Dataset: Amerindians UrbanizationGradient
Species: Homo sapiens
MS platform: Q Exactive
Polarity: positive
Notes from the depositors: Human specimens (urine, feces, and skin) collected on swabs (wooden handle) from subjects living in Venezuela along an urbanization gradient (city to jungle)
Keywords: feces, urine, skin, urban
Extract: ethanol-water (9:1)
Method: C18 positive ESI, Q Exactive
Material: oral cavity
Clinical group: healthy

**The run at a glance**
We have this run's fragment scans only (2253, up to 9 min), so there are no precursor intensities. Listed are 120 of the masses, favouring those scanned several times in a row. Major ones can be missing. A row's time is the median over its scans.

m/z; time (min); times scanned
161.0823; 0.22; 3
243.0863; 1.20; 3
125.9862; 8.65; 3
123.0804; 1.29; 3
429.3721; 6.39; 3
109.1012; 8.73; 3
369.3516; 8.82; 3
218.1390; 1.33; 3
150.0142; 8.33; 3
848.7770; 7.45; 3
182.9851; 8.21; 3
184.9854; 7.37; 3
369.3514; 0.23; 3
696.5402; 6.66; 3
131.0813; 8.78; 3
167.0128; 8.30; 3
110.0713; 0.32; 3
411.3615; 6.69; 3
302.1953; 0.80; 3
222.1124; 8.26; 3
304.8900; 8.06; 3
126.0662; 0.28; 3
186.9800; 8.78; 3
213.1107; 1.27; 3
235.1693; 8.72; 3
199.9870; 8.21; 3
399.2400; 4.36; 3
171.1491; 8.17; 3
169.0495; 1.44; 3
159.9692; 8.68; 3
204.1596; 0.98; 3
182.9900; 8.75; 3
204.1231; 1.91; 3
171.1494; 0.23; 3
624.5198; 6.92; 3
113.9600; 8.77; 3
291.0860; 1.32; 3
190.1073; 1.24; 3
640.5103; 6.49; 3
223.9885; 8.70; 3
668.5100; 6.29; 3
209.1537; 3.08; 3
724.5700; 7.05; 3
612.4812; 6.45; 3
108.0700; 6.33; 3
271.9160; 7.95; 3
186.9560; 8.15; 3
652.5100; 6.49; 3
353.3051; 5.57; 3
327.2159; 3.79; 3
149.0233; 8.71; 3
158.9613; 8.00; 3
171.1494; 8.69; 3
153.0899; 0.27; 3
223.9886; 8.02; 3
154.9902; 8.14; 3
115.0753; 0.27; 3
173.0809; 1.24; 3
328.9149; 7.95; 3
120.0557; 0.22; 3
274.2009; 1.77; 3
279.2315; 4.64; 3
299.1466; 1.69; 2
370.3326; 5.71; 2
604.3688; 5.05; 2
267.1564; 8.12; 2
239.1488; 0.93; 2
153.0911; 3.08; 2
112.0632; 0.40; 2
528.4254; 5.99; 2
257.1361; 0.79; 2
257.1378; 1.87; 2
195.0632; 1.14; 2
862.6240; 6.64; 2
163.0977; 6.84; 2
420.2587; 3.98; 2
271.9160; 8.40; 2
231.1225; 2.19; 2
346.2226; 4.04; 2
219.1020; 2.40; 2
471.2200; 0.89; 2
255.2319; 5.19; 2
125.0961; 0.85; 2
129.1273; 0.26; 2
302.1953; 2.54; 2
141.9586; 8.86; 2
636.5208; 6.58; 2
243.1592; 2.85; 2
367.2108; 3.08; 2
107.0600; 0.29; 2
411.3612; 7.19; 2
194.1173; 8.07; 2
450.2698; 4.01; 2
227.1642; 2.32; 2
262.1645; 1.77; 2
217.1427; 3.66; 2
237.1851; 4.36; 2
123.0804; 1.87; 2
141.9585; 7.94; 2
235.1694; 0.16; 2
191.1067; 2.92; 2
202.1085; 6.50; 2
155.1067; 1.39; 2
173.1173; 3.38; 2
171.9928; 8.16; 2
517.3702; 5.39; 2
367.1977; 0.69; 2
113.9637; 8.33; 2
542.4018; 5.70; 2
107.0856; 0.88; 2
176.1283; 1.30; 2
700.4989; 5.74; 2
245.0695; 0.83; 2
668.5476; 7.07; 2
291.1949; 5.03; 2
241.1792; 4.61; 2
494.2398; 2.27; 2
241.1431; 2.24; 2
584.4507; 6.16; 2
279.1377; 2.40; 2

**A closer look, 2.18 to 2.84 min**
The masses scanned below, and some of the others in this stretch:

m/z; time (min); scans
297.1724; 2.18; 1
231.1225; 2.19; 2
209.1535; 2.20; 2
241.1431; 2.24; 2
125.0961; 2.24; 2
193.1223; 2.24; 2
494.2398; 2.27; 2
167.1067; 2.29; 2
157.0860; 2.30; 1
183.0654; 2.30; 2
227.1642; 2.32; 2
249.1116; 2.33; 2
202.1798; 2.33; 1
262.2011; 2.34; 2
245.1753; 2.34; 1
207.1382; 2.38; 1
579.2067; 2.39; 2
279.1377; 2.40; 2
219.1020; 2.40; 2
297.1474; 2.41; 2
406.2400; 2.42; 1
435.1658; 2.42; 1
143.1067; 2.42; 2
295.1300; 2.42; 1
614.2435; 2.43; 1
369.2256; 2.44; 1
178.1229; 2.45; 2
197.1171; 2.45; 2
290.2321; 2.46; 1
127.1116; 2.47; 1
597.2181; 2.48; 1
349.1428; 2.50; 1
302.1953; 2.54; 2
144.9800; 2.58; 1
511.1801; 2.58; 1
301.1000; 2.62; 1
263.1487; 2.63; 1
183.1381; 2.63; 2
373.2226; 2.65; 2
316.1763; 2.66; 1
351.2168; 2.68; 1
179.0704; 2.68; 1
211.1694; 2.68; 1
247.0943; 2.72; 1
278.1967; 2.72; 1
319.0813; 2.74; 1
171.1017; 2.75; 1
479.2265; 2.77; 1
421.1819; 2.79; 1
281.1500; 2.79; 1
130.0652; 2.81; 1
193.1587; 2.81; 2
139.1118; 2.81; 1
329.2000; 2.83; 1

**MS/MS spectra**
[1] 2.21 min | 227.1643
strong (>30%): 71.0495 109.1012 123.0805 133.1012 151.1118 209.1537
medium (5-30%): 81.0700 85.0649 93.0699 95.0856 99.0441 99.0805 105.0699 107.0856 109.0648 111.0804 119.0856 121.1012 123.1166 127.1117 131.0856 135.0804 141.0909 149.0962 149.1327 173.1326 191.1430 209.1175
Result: Level 3: related to the [M+H]+ ion of 7-methylidene-10-oxo-4-propan-2-ylundec-5-enoic acid, C=C(C=CC(CCC(=O)O)C(C)C)CCC(C)=O, with -C2H2 (-26.0157 Da). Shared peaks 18, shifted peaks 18. That gives C13H22O3 ([M+H]+). The scaffold is a hypothesis.
Peak formulas, by exact mass: 71.0495 = C4H7O+ | 81.0700 = C6H9+ | 85.0649 = C5H9O+ | 93.0699 = C7H9+ | 95.0856 = C7H11+ | 99.0441 = C5H7O2+ | 105.0699 = C8H9+ | 107.0856 = C8H11+ | 109.0648 = C7H9O+ | 109.1012 = C8H13+ | 111.0804 = C7H11O+ | 119.0856 = C9H11+ | 123.1166 = C9H15+ | 127.1117 = C8H15O+ | 131.0856 = C10H11+ | 141.0909 = C8H13O2+ loss of C5H10O | 149.0962 = C10H13O+ | 149.1327 = C11H17+ loss of C2H6O3 | 151.1118 = C10H15O+ loss of C3H8O2 | 173.1326 = C13H17+ loss of 3 H2O | 191.1430 = C13H19O+ loss of 2 H2O | 209.1537 = C13H21O2+ loss of H2O

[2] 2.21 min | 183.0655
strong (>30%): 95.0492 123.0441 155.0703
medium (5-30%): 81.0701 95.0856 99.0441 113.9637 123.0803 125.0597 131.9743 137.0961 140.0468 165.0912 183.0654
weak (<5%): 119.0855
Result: C9H11O4+; most likely C9H10O4 as [M+H]+. No structure assigned. Confidence 0.96.
Ranked candidates for C9H10O4 [M+H]+: Syringaldehyde, COc1cc(C=O)cc(OC)c1O (28%) | 5-hydroxy-2,4-dimethoxybenzaldehyde, COc1cc(OC)c(C=O)cc1O (3%) | 4-hydroxy-2,5-dimethoxybenzaldehyde, COc1cc(C=O)c(OC)cc1O (3%) | not listed (66%)
Peak formulas, by exact mass: 81.0701 = C6H9+ | 95.0492 = C6H7O+ loss of C3H4O3 | 95.0856 = C7H11+ loss of C2O4 | 99.0441 = C5H7O2+ loss of C4H4O2 | 123.0441 = C7H7O2+ loss of C2H4O2 | 125.0597 = C7H9O2+ loss of C2H2O2 | 140.0468 = C7H8O3+• | 155.0703 = C8H11O3+ loss of CO | 183.0654 = precursor

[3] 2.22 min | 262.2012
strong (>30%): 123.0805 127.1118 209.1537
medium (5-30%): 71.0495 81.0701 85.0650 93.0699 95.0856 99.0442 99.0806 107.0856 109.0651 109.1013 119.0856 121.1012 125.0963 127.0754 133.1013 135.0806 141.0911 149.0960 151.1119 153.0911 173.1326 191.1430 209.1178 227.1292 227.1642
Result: C13H28NO4+; most likely C13H24O4 as [M+NH4]+. No structure assigned. Confidence 0.90.
Peak formulas, by exact mass: 71.0495 = C4H7O+ | 81.0701 = C6H9+ | 85.0650 = C5H9O+ | 93.0699 = C7H9+ | 95.0856 = C7H11+ | 99.0442 = C5H7O2+ | 99.0806 = C6H11O+ | 107.0856 = C8H11+ | 109.0651 = C7H9O+ | 109.1013 = C8H13+ | 119.0856 = C9H11+ | 127.0754 = C7H11O2+ | 127.1118 = C8H15O+ | 135.0806 = C9H11O+ | 141.0911 = C8H13O2+ | 149.0960 = C10H13O+ | 151.1119 = C10H15O+ | 173.1326 = C13H17+ | 191.1430 = C13H19O+ | 209.1537 = C13H21O2+ loss of 2 H2O + NH3 | 227.1642 = C13H23O3+ loss of H2O + NH3

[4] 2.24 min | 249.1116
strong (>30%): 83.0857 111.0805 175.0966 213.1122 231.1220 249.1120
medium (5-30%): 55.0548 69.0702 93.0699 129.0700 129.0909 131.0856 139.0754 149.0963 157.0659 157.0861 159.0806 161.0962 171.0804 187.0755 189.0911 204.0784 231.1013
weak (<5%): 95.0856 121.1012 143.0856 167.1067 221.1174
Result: Ion formula C14H17O4+; adduct and structure open. Confidence 0.94.
Peak formulas, by exact mass: 55.0548 = C4H7+ | 69.0702 = C5H9+ | 83.0857 = C6H11+ | 93.0699 = C7H9+ | 95.0856 = C7H11+ | 111.0805 = C7H11O+ | 129.0700 = C10H9+ | 129.0909 = C7H13O2+ | 131.0856 = C10H11+ | 139.0754 = C8H11O2+ | 143.0856 = C11H11+ | 149.0963 = C10H13O+ | 157.0659 = C11H9O+ loss of C3H8O3 | 157.0861 = C8H13O3+ loss of C6H4O | 159.0806 = C11H11O+ loss of C3H6O3 | 161.0962 = C11H13O+ loss of C3H4O3 | 167.1067 = C10H15O2+ loss of C4H2O2 | 171.0804 = C12H11O+ loss of C2H6O3 | 187.0755 = C12H11O2+ loss of C2H6O2 | 189.0911 = C12H13O2+ loss of C2H4O2 | 204.0784 = C12H12O3+• | 221.1174 = C13H17O3+ loss of CO | 231.1013 = C14H15O3+ loss of H2O | 249.1120 = precursor

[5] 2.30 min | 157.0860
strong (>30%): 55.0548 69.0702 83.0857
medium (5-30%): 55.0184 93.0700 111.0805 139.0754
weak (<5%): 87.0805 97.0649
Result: Ion formula C8H13O3+; adduct and structure open. Confidence 1.00.
Peak formulas, by exact mass: 55.0184 = C3H3O+ | 55.0548 = C4H7+ | 69.0702 = C5H9+ loss of C3H4O3 | 83.0857 = C6H11+ loss of C2H2O3 | 87.0805 = C5H11O+ loss of C3H2O2 | 93.0700 = C7H9+ loss of CH2O2 + H2O | 97.0649 = C6H9O+ loss of C2H4O2 | 111.0805 = C7H11O+ loss of CH2O2 | 139.0754 = C8H11O2+ loss of H2O

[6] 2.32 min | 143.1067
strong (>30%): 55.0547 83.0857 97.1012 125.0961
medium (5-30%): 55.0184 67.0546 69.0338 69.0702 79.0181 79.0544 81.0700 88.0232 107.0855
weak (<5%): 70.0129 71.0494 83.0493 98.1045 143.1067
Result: Ion formula C8H15O2+; adduct and structure open. Possibly formed in the source. Confidence 1.00.
Peak formulas, by exact mass: 55.0184 = C3H3O+ loss of C5H12O | 55.0547 = C4H7+ loss of C4H8O2 | 67.0546 = C5H7+ loss of C3H8O2 | 69.0338 = C4H5O+ loss of C4H10O | 69.0702 = C5H9+ loss of C3H6O2 | 71.0494 = C4H7O+ loss of C4H8O | 79.0544 = C6H7+ | 81.0700 = C6H9+ loss of C2H6O2 | 83.0493 = C5H7O+ loss of C3H8O | 83.0857 = C6H11+ loss of C2H4O2 | 97.1012 = C7H13+ loss of CH2O2 | 107.0855 = C8H11+ loss of 2 H2O | 143.1067 = precursor

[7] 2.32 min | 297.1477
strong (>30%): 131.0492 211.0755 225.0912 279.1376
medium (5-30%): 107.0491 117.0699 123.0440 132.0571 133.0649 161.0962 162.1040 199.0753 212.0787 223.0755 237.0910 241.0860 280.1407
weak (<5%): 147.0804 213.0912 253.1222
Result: C19H21O3+; most likely C19H20O3 as [M+H]+. No structure assigned. Confidence 0.97.
Ranked candidates for C19H20O3 [M+H]+: Acerogenin L, O=C1CCCCc2ccc(cc2)Oc2cc(ccc2O)CC1 (6%) | Oc1ccc2cc1Oc1ccc(cc1)CCC(O)CCC=C2 (in silico) (4%) | not listed (90%)
Peak formulas, by exact mass: 107.0491 = C7H7O+ | 117.0699 = C9H9+ | 123.0440 = C7H7O2+ | 131.0492 = C9H7O+ | 132.0571 = C9H8O+• | 133.0649 = C9H9O+ | 147.0804 = C10H11O+ | 161.0962 = C11H13O+ | 199.0753 = C13H11O2+ loss of C6H10O | 211.0755 = C14H11O2+ loss of C5H10O | 213.0912 = C14H13O2+ loss of C5H8O | 223.0755 = C15H11O2+ loss of C4H10O | 225.0912 = C15H13O2+ loss of C4H8O | 237.0910 = C16H13O2+ loss of C3H8O | 241.0860 = C15H13O3+ loss of C4H8 | 253.1222 = C17H17O2+ loss of C2H4O | 279.1376 = C19H19O2+ loss of H2O

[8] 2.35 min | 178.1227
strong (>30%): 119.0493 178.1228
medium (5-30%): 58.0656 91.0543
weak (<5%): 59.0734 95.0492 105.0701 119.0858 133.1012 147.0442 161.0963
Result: Ion formula C11H16NO+; adduct and structure open. Confidence 1.00.
Ranked candidates for C11H16NO [M]+: (2-formylphenyl)methyl-trimethylazanium, C[N+](C)(C)Cc1ccccc1C=O (16%) | trimethyl(phenacyl)azanium, C[N+](C)(C)CC(=O)c1ccccc1 (9%) | (3-formylphenyl)methyl-trimethylazanium, C[N+](C)(C)Cc1cccc(C=O)c1 (6%) | not listed (69%)
Peak formulas, by exact mass: 58.0656 = C3H8N+ | 91.0543 = C7H7+ loss of C4H9NO | 95.0492 = C6H7O+ loss of C5H9N | 105.0701 = C8H9+ loss of C3H7NO | 119.0493 = C8H7O+ loss of C3H9N | 119.0858 = C9H11+ loss of C2H5NO | 161.0963 = C11H13O+ loss of NH3 | 178.1228 = precursor

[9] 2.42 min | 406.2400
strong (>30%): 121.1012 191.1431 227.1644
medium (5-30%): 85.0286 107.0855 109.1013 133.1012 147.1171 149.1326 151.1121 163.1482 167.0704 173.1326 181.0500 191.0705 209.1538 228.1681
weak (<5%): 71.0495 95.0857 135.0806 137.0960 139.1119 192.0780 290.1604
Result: Low-mass fragments fit 173.1326 C13H17+, 163.1482 C12H19+, 151.1121 C10H15O+, 149.1326 C11H17+, 147.1171 C11H15+, 109.1013 C8H13+, 107.0855 C8H11+, 85.0286 C4H5O2+. Ranked ion formulas (unconfirmed): C23H36NO3S+, score 0.29.

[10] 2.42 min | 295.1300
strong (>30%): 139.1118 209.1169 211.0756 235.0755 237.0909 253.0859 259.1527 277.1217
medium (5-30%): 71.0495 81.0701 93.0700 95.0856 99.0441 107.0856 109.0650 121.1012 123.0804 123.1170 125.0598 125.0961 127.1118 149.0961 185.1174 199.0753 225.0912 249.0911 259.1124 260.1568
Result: Precursor loses HCl to 259.1527. Low-mass fragments fit 127.1118 C8H15O+, 125.0598 C7H9O2+, 123.1170 C9H15+, 109.0650 C7H9O+, 107.0856 C8H11+, 99.0441 C5H7O2+, 95.0856 C7H11+, 93.0700 C7H9+, 81.0701 C6H9+, 71.0495 C4H7O+.

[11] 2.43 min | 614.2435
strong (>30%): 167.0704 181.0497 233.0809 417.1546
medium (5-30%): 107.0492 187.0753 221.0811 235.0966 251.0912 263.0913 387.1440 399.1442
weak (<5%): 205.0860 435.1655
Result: [M+NH4]+ of C28H36O14; a weak lead is COc1cc(C(=O)C2COC(c3cc(OC)c(OC4OC(CO)C(O)C(O)C4O)c(OC)c3)C2CO)cc(OC)c1O or something close to it. Confidence 0.52. Class: Lignan glycosides.
Peak formulas, by exact mass: 107.0492 = C7H7O+ | 167.0704 = C9H11O3+ | 181.0497 = C9H9O4+ | 187.0753 = C12H11O2+ | 205.0860 = C12H13O3+ | 221.0811 = C12H13O4+ | 233.0809 = C13H13O4+ | 235.0966 = C13H15O4+ | 251.0912 = C13H15O5+ | 263.0913 = C14H15O5+ | 387.1440 = C21H23O7+ | 417.1546 = C22H25O8+ | 435.1655 = C22H27O9+

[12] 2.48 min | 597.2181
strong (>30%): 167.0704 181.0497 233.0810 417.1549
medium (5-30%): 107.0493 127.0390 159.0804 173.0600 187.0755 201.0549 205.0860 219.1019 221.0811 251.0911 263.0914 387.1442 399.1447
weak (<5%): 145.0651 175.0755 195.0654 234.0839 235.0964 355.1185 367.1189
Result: Appears at about the same time as scan 11, and together they fit one molecule, C28H36O14, as [M+NH4]+ there and [M+H]+ here. [M+H]+ of C28H36O14; a weak lead is COc1cc(C(=O)C2COC(c3cc(OC)c(OC4OC(CO)C(O)C(O)C4O)c(OC)c3)C2CO)cc(OC)c1O or something close to it. Confidence 0.51. Class: Lignan glycosides.
Peak formulas, by exact mass: 107.0493 = C7H7O+ | 127.0390 = C6H7O3+ | 145.0651 = C10H9O+ | 159.0804 = C11H11O+ | 167.0704 = C9H11O3+ | 173.0600 = C11H9O2+ | 175.0755 = C11H11O2+ | 181.0497 = C9H9O4+ | 187.0755 = C12H11O2+ | 195.0654 = C10H11O4+ | 201.0549 = C12H9O3+ | 205.0860 = C12H13O3+ | 219.1019 = C13H15O3+ | 221.0811 = C12H13O4+ | 233.0810 = C13H13O4+ | 235.0964 = C13H15O4+ | 251.0911 = C13H15O5+ | 263.0914 = C14H15O5+ | 355.1185 = C20H19O6+ | 387.1442 = C21H23O7+ | 399.1447 = C22H23O7+ | 417.1549 = C22H25O8+

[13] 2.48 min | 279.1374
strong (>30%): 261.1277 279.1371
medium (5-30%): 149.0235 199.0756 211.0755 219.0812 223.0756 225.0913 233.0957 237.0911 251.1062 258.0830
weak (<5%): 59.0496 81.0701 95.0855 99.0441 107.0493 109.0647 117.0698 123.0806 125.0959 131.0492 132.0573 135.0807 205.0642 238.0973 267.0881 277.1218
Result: Comes out with scan 7, and together they fit one molecule, C19H20O3, as [M+H]+ there and [M+H-H2O]+ here. So this ion is probably C19H19O2+.
Ranked candidates for C19H18O2 [M+H]+: Oc1ccc2cc1-c1cc(ccc1O)CCC=CC=CC2 (20%) | Oc1ccc2cc1Oc1ccc(cc1)CCC=CC=CC2 (8%) | not listed (72%)
Peak formulas, by exact mass: 59.0496 = C3H7O+ | 81.0701 = C6H9+ | 95.0855 = C7H11+ | 99.0441 = C5H7O2+ | 107.0493 = C7H7O+ | 109.0647 = C7H9O+ | 117.0698 = C9H9+ | 131.0492 = C9H7O+ | 132.0573 = C9H8O+• | 135.0807 = C9H11O+ | 199.0756 = C13H11O2+ loss of C6H8 | 205.0642 = C15H9O+ loss of C4H10O | 211.0755 = C14H11O2+ loss of C5H8 | 219.0812 = C16H11O+ loss of C3H8O | 223.0756 = C15H11O2+ loss of C4H8 | 225.0913 = C15H13O2+ loss of C4H6 | 233.0957 = C17H13O+ loss of C2H6O | 237.0911 = C16H13O2+ loss of C3H6 | 251.1062 = C17H15O2+ loss of C2H4 | 261.1277 = C19H17O+ loss of H2O | 279.1371 = precursor

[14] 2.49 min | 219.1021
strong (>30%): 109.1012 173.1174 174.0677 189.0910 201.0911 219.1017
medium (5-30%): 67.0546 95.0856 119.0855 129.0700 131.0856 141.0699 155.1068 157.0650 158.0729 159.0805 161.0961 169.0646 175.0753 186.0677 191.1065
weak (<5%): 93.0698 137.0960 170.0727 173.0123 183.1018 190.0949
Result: Ion formula C13H15O3+; adduct and structure open. Confidence 1.00.
Peak formulas, by exact mass: 67.0546 = C5H7+ | 93.0698 = C7H9+ | 95.0856 = C7H11+ | 119.0855 = C9H11+ | 129.0700 = C10H9+ loss of C3H6O3 | 131.0856 = C10H11+ loss of C3H4O3 | 137.0960 = C9H13O+ loss of C4H2O2 | 141.0699 = C11H9+ loss of C2H6O3 | 157.0650 = C11H9O+ loss of C2H6O2 | 159.0805 = C11H11O+ loss of C2H4O2 | 161.0961 = C11H13O+ loss of C2H2O2 | 169.0646 = C12H9O+ | 174.0677 = C11H10O2+• | 175.0753 = C11H11O2+ loss of C2H4O | 186.0677 = C12H10O2+• | 189.0910 = C12H13O2+ loss of CH2O | 191.1065 = C12H15O2+ loss of CO | 201.0911 = C13H13O2+ loss of H2O | 219.1017 = precursor

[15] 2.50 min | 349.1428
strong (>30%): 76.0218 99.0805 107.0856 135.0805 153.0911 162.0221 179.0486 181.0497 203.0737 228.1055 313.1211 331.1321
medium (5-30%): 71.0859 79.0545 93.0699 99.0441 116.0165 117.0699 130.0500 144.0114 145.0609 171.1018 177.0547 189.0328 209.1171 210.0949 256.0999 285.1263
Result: C14H25N2O6S+; most likely C14H24N2O6S as [M+H]+. No structure assigned. Confidence 0.90. Class: Carboxylic acids and derivatives.
Ranked candidates for C14H24N2O6S [M+H]+: CCCCCC(=O)C(CC(=O)O)SCC(N)C(=O)NCC(=O)O (in silico) (10%) | not listed (90%)
Peak formulas, by exact mass: 71.0859 = C5H11+ | 76.0218 = C2H6NS+ | 79.0545 = C6H7+ | 93.0699 = C7H9+ | 99.0441 = C5H7O2+ | 99.0805 = C6H11O+ | 107.0856 = C8H11+ | 116.0165 = C4H6NOS+ | 117.0699 = C9H9+ | 130.0500 = C5H8NO3+ | 135.0805 = C9H11O+ | 144.0114 = C5H6NO2S+ | 145.0609 = C5H9N2O3+ | 153.0911 = C9H13O2+ | 162.0221 = C5H8NO3S+ | 171.1018 = C9H15O3+ | 177.0547 = C10H9O3+ | 181.0497 = C9H9O4+ | 203.0737 = C9H15O3S+ | 209.1171 = C12H17O3+ | 210.0949 = C11H16NOS+ | 228.1055 = C11H18NO2S+ | 256.0999 = C12H18NO3S+ loss of C2H7NO3 | 285.1263 = C13H21N2O3S+ loss of CH2O2 + H2O | 313.1211 = C14H21N2O4S+ loss of 2 H2O | 331.1321 = C14H23N2O5S+ loss of H2O

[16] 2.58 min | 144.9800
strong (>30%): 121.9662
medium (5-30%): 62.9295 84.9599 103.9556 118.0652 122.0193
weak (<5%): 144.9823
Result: Reads as inorganic or metal-containing ion. Confidence 0.80.

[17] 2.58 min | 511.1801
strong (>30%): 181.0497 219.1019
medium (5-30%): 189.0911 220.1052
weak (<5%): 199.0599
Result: Best ion formula, uncertain: C24H31O12+. Confidence 0.72.
Peak formulas, by exact mass: 181.0497 = C9H9O4+ | 189.0911 = C12H13O2+ | 199.0599 = C9H11O5+ | 219.1019 = C13H15O3+

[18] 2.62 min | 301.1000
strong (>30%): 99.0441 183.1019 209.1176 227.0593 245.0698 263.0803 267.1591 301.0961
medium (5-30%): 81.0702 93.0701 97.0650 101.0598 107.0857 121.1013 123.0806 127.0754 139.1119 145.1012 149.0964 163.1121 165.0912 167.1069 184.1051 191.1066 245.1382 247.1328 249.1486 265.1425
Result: Probably not a sample metabolite as such: calcium adduct ion, CaC9H25O6S+. Confidence 0.53.

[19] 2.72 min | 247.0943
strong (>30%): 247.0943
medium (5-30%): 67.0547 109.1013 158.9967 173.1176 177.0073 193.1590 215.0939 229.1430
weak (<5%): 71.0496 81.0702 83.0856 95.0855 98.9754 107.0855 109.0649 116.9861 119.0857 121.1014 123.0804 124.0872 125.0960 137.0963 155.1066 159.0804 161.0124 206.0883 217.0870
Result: Ion formula C12H16NaO4+; adduct and structure open. Another ion of the same compound would help confirm this.

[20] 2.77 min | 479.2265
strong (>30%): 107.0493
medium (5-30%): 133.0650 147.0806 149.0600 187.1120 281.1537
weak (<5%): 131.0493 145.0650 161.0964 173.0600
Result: [M+H]+ of C25H34O9; a weak lead is OCC1OC(OC(CCc2ccc(O)cc2)CC(O)CCc2ccc(O)cc2)C(O)C(O)C1O or something close to it. Confidence 0.61.
Peak formulas, by exact mass: 107.0493 = C7H7O+ | 131.0493 = C9H7O+ | 133.0650 = C9H9O+ | 145.0650 = C10H9O+ | 147.0806 = C10H11O+ | 149.0600 = C9H9O2+ | 161.0964 = C11H13O+ | 173.0600 = C11H9O2+ | 187.1120 = C13H15O+ | 281.1537 = C19H21O2+

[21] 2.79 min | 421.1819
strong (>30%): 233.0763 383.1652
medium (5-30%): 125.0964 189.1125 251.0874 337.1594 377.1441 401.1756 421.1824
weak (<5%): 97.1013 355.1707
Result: Precursor loses HF to 401.1756.

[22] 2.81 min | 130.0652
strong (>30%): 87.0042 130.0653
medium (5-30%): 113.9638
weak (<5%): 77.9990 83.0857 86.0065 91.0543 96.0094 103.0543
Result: Ion formula C9H8N+; adduct and structure open. A better scan would help confirm this.

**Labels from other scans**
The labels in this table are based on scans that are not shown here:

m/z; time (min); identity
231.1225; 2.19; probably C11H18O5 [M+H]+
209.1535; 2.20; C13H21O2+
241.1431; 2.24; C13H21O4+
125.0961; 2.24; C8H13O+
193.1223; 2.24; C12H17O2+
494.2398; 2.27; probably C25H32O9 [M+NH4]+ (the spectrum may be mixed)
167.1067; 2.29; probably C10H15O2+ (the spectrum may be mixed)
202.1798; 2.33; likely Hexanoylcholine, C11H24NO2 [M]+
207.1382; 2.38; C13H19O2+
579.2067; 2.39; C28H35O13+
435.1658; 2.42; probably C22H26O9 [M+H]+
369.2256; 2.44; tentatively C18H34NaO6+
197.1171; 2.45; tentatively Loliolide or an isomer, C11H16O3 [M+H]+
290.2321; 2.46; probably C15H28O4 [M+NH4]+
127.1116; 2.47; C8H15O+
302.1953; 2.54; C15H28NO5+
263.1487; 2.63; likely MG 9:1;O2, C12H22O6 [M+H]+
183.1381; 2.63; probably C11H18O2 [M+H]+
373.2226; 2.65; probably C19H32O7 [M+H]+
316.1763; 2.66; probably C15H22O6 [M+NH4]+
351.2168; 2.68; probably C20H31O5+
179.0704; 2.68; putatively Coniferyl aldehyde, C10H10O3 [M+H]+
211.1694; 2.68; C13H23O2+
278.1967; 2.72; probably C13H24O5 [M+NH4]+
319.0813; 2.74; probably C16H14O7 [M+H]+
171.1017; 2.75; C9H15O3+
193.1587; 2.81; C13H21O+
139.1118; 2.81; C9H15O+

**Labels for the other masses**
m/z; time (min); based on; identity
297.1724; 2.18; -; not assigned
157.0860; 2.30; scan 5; C8H13O3+
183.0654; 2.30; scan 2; probably C9H10O4 [M+H]+
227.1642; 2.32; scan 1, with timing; probably [M+H-H2O]+ of the molecule that gives 262.2011 (C13H24O4)
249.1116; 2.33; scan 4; C14H17O4+
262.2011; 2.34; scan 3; probably C13H24O4 [M+NH4]+
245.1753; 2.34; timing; probably [M+H]+ of the molecule that gives 262.2011 (C13H24O4)
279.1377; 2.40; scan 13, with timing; probably [M+H-H2O]+ of the molecule that gives 297.1474 (C19H20O3)
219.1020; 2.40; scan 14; C13H15O3+
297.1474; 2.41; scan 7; probably C19H20O3 [M+H]+
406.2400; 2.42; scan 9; not assigned
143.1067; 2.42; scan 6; C8H15O2+
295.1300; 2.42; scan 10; not assigned
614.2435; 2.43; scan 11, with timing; probably [M+NH4]+ of the molecule that gives 597.2181 (C28H36O14)
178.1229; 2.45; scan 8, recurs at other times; C11H16NO+ (perhaps background, or a peak's tail)
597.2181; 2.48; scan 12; tentatively COc1cc(C(=O)C2COC(c3cc(OC)c(OC4OC(CO)C(O)C(O)C4O)c(OC)c3)C2CO)cc(OC)c1O or an isomer, C28H36O14 [M+H]+
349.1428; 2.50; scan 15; probably C14H24N2O6S [M+H]+
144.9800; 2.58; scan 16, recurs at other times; probably an inorganic or metal-containing ion (perhaps background, or a peak's tail)
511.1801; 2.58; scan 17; tentatively C24H31O12+
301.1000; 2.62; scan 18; probably a calcium adduct ion
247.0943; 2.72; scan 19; probably C12H16NaO4+
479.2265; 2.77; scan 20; tentatively OCC1OC(OC(CCc2ccc(O)cc2)CC(O)CCc2ccc(O)cc2)C(O)C(O)C1O or an isomer, C25H34O9 [M+H]+
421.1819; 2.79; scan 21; not assigned
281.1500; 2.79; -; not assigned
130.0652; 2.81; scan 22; probably C9H8N+
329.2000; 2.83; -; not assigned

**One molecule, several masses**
- At 2.34 min, 3 masses probably come from one molecule, C13H24O4: 262.2011 [M+NH4]+, 245.1753 [M+H]+ and 227.1642 [M+H-H2O]+.
- At 2.41 min, 2 masses probably come from one molecule, C19H20O3: 297.1474 [M+H]+ and 279.1377 [M+H-H2O]+.
- At 2.48 min, 2 masses probably come from one molecule, tentatively COc1cc(C(=O)C2COC(c3cc(OC)c(OC4OC(CO)C(O)C(O)C4O)c(OC)c3)C2CO)cc(OC)c1O or an isomer (C28H36O14): 597.2181 [M+H]+ and 614.2435 [M+NH4]+.